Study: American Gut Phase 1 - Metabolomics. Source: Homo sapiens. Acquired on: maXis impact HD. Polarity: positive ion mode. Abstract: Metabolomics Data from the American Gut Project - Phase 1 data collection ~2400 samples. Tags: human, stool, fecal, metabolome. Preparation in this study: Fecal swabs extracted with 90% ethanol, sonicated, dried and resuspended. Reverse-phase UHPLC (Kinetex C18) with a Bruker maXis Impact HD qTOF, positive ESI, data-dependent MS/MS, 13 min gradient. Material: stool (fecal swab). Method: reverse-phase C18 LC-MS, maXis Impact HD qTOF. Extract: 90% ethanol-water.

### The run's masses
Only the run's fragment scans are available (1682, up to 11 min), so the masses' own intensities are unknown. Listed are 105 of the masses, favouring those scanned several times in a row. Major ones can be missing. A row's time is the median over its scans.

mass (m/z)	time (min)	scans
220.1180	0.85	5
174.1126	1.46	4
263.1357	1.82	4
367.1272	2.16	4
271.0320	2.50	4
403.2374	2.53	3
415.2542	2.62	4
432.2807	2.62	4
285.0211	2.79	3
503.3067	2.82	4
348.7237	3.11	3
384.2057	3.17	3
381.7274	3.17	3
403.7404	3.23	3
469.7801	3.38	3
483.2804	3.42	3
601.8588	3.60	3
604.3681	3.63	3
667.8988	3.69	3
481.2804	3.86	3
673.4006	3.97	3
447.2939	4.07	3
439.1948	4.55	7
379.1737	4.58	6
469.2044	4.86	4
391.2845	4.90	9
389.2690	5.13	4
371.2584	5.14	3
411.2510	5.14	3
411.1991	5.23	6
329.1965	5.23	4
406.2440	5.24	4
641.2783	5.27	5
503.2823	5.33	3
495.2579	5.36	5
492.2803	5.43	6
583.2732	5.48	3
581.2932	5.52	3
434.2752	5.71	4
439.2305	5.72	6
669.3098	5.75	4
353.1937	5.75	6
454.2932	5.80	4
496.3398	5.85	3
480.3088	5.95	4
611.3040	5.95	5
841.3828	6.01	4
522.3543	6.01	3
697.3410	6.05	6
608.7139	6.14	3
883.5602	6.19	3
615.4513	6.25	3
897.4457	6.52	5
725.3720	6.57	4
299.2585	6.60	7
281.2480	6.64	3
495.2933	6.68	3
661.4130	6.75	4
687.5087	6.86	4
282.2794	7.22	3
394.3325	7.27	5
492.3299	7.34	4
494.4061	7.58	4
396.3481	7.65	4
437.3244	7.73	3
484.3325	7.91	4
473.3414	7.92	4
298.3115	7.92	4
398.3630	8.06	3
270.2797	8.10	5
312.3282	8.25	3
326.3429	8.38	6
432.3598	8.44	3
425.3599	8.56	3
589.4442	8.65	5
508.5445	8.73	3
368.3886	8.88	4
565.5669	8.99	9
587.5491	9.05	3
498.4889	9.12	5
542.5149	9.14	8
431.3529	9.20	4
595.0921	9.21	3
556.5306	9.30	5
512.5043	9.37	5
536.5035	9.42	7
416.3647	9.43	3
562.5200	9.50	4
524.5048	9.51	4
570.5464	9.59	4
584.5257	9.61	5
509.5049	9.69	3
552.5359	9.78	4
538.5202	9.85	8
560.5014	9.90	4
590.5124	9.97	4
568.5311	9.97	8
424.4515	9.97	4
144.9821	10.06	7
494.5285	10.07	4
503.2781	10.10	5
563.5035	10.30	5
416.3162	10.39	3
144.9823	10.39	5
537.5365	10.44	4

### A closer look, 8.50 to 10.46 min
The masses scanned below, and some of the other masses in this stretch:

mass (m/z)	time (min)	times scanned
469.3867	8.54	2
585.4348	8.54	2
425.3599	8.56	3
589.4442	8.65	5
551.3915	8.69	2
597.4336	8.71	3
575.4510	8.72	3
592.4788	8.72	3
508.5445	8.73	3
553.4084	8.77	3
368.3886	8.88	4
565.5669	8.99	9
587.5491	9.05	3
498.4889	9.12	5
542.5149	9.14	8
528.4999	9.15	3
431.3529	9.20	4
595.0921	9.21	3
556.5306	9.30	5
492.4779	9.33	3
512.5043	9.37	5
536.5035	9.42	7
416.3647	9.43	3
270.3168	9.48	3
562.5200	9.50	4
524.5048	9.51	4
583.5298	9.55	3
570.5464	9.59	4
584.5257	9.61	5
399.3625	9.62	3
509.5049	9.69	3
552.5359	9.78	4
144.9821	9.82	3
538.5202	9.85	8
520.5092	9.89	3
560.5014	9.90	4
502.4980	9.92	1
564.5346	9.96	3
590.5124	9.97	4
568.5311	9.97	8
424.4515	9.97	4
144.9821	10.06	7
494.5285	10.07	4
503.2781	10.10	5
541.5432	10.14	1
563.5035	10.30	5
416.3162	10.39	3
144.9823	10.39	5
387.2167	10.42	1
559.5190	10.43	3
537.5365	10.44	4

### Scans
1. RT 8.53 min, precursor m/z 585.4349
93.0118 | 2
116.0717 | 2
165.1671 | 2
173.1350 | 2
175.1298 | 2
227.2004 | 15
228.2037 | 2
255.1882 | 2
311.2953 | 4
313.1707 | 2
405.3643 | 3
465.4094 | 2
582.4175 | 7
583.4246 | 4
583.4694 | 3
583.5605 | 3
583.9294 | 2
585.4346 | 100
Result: Best ion formula, uncertain: C31H62NaO8+. A better scan would help confirm this.

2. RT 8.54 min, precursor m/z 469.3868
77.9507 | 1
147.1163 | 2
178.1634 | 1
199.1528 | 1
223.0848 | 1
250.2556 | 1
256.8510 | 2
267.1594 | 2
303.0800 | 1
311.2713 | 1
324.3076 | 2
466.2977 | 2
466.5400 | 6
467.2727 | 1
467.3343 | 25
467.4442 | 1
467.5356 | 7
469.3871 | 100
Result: Best ion formula, uncertain: C26H54NaO5+. Another ion of the same compound would help confirm this.

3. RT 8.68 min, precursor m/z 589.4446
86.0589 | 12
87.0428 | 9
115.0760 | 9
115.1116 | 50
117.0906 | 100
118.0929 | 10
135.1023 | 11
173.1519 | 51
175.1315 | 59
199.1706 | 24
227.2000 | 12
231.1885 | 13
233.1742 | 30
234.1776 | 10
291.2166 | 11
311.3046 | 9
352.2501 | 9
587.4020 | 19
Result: Best ion formula, uncertain: C36H61O6+. A better scan would help confirm this.
Peaks: 291.2166 C15H31O5+; 233.1742 C12H25O4+; 227.2000 C14H27O2+; 135.1023 C6H15O3+; 117.0906 C6H13O2+; 115.1116 C7H15O+; 115.0760 C6H11O2+

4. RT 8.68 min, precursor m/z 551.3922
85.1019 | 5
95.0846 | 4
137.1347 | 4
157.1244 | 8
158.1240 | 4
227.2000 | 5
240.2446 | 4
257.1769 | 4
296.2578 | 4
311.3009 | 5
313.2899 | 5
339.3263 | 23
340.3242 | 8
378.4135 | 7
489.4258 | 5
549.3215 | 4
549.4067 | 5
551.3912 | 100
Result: Formula: undetermined. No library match.

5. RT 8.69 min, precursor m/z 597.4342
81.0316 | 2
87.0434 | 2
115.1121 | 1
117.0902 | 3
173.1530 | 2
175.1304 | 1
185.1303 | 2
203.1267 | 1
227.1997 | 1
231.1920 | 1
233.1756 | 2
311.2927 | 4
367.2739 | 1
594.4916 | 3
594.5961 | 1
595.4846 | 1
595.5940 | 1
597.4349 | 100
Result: Best ion formula, uncertain: C32H62NaO8+. Another ion of the same compound would help confirm this.

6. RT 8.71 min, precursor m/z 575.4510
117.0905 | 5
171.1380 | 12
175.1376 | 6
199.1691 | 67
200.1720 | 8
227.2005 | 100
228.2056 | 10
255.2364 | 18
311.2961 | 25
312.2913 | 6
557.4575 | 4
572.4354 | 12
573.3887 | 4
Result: Best ion formula, uncertain: C32H63O8+. A better scan would help confirm this.
Peaks: 227.2005 C14H27O2+; 199.1691 C12H23O2+; 171.1380 C10H19O2+; 117.0905 C6H13O2+

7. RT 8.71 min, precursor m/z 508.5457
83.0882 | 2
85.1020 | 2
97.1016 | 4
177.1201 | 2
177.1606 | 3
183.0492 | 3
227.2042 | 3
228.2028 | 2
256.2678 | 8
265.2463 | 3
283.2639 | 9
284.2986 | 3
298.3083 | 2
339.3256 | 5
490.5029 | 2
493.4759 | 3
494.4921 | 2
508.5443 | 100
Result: Best ion formula, uncertain: C34H70NO+. A better scan would help confirm this.

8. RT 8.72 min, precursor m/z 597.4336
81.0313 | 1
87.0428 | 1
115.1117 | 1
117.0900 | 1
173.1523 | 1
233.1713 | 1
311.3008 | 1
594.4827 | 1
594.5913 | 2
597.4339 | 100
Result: Best ion formula, uncertain: C32H62NaO8+. Another ion of the same compound would help confirm this.

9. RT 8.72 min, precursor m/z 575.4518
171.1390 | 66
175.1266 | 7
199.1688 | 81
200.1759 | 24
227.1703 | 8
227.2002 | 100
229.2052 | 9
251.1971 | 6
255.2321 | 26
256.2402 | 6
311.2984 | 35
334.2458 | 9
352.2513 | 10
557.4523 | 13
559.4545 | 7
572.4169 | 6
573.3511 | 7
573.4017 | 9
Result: Best ion formula, uncertain: C32H63O8+.
Peaks: 255.2321 C16H31O2+; 227.2002 C14H27O2+; 199.1688 C12H23O2+

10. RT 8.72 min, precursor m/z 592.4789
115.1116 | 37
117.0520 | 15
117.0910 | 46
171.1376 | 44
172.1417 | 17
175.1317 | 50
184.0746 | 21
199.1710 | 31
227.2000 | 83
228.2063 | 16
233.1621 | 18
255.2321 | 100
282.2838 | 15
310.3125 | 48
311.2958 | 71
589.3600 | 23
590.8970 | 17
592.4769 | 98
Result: Best ion formula, uncertain: C32H66NO8+. A better scan would help confirm this.
Peaks: 592.4769 precursor; 255.2321 C16H31O2+; 227.2000 C14H27O2+; 175.1317 C9H19O3+; 171.1376 C10H19O2+; 117.0910 C6H13O2+; 115.1116 C7H15O+

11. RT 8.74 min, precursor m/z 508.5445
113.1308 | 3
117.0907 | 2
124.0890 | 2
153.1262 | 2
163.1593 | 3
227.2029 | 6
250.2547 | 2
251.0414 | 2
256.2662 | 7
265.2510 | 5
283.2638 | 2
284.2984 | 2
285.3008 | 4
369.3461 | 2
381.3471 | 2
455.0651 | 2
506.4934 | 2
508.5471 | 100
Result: Best ion formula, uncertain: C34H70NO+. A better scan would help confirm this.

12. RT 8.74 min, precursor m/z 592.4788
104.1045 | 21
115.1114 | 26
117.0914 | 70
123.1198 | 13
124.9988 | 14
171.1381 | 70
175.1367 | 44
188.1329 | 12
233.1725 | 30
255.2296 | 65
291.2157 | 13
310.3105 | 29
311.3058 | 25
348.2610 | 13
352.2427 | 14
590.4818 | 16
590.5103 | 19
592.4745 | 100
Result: Best ion formula, uncertain: C32H66NO8+. A better scan would help confirm this.

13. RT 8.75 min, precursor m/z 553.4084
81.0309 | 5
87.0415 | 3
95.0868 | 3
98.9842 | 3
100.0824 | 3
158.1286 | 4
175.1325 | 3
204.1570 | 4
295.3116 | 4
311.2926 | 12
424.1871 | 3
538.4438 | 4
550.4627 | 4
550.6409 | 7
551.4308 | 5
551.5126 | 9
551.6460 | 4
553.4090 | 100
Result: Best ion formula, uncertain: C30H58NaO7+. A better scan would help confirm this.

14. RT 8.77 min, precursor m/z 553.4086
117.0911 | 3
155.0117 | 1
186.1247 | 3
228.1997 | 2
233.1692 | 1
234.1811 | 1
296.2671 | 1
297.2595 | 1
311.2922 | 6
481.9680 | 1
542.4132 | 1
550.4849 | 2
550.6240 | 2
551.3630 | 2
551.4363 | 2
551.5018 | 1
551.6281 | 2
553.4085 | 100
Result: Best ion formula, uncertain: C30H58NaO7+. A better scan would help confirm this.

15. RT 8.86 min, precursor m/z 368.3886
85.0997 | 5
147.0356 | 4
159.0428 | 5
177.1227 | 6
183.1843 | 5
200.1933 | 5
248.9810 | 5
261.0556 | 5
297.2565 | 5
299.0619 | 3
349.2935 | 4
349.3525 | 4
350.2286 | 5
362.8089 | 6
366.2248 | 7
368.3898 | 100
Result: Best ion formula, uncertain: C24H50NO+. A better scan would help confirm this.

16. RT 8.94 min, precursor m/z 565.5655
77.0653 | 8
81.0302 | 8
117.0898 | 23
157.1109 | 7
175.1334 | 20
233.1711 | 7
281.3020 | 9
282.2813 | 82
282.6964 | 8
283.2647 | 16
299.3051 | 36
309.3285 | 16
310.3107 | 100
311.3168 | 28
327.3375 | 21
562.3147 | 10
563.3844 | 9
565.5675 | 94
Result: Best ion formula, uncertain: C36H73N2O2+. A better scan would help confirm this.

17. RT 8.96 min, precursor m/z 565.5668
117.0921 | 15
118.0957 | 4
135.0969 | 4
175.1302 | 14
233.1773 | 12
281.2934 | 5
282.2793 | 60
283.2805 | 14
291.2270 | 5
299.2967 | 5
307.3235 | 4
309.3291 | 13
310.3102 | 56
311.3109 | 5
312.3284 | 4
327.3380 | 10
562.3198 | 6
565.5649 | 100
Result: Best ion formula, uncertain: C36H73N2O2+.
Peaks: 565.5649 precursor; 310.3102 C20H40NO+; 282.2793 C18H36NO+
Possible structures for C36H72N2O2 [M+H]+ (probability): 0.21 N-[2-(hexadecanoylamino)ethyl]octadecanamide, CCCCCCCCCCCCCCCCCC(=O)NCCNC(=O)CCCCCCCCCCCCCCC; 0.16 N-[4-(hexadecanoylamino)butyl]hexadecanamide, CCCCCCCCCCCCCCCC(=O)NCCCCNC(=O)CCCCCCCCCCCCCCC; 0.63 something else

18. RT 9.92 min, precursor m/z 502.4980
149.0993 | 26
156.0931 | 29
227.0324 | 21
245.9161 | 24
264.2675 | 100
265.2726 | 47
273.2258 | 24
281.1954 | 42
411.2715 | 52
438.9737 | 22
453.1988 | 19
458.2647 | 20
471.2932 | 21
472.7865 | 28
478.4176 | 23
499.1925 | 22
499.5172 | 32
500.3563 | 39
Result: Best ion formula, uncertain: C34H64NO+. Much of the strong signal is not assigned to this ion.

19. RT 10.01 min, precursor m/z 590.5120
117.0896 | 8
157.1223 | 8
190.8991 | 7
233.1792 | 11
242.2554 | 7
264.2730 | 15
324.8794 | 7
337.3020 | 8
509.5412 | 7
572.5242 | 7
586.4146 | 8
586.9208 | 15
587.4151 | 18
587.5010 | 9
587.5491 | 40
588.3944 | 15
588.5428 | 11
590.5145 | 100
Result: Best ion formula, uncertain: C35H69NNaO4+. Another ion of the same compound would help confirm this.

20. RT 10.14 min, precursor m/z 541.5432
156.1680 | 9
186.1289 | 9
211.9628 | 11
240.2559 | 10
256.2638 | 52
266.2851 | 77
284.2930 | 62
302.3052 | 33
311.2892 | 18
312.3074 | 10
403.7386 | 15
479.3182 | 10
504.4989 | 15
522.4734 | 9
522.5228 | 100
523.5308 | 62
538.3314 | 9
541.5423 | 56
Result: Losses from the precursor: H2O to 523.5308. Formula: undetermined. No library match.

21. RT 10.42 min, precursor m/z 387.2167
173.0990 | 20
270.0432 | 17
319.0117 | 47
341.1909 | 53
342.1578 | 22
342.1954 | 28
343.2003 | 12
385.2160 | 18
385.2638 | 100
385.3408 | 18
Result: Losses from the precursor: CH3NO to 342.1954, C2H7N to 342.1578. Formula: undetermined. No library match.

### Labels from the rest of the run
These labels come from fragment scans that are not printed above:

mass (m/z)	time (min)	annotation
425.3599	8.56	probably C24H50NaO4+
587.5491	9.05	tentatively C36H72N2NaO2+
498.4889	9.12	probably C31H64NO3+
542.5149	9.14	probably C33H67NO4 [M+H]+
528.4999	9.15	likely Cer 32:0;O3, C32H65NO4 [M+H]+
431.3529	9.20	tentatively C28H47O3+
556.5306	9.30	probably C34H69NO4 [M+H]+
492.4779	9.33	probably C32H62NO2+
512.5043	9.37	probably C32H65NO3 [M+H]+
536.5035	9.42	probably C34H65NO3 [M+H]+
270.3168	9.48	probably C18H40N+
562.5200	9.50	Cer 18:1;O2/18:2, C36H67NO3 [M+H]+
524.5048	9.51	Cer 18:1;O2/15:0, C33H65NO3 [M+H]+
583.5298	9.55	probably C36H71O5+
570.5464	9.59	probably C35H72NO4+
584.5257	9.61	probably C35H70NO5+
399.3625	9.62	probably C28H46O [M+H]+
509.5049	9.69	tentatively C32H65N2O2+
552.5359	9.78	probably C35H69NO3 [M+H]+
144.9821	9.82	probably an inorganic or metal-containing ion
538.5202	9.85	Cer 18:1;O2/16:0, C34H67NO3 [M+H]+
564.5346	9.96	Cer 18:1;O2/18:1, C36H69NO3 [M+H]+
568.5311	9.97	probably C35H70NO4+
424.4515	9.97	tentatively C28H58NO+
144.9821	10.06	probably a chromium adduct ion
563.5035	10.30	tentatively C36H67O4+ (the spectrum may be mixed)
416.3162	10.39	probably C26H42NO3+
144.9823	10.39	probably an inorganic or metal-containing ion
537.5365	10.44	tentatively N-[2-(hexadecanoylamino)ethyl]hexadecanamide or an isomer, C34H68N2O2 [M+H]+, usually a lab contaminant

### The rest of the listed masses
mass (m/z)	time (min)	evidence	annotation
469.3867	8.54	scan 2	tentatively C26H54NaO5+
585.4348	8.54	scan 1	tentatively C31H62NaO8+
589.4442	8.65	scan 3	tentatively C36H61O6+
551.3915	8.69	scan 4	unlabelled
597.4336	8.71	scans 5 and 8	tentatively C32H62NaO8+
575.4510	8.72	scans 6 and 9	tentatively C32H63O8+
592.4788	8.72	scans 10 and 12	tentatively C32H66NO8+
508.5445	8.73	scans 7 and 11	tentatively C34H70NO+
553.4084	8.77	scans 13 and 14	tentatively C30H58NaO7+
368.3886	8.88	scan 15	tentatively C24H50NO+
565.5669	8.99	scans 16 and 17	tentatively C36H73N2O2+
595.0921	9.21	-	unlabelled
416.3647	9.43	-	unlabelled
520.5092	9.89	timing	probably [M+H-H2O]+ of the molecule that gives 538.5202 (Cer 18:1;O2/16:0)
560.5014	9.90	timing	probably [M+Na]+ of the molecule that gives 538.5202 (Cer 18:1;O2/16:0)
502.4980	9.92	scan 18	tentatively C34H64NO+ (the spectrum may be mixed)
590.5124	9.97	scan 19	tentatively C35H69NNaO4+
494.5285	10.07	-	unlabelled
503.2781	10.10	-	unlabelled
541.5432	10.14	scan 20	unlabelled
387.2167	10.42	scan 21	unlabelled
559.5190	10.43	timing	probably [M+Na]+ of the molecule that gives 537.5365 (tentatively N-[2-(hexadecanoylamino)ethyl]hexadecanamide or an isomer), usually a lab contaminant

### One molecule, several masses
- At 9.85 min, 3 masses probably come from one molecule, Cer 18:1;O2/16:0 (C34H67NO3): 538.5202 [M+H]+, 560.5014 [M+Na]+ and 520.5092 [M+H-H2O]+.
- At 10.44 min, 2 masses probably come from one molecule, tentatively N-[2-(hexadecanoylamino)ethyl]hexadecanamide or an isomer (C34H68N2O2), usually a lab contaminant: 537.5365 [M+H]+ and 559.5190 [M+Na]+.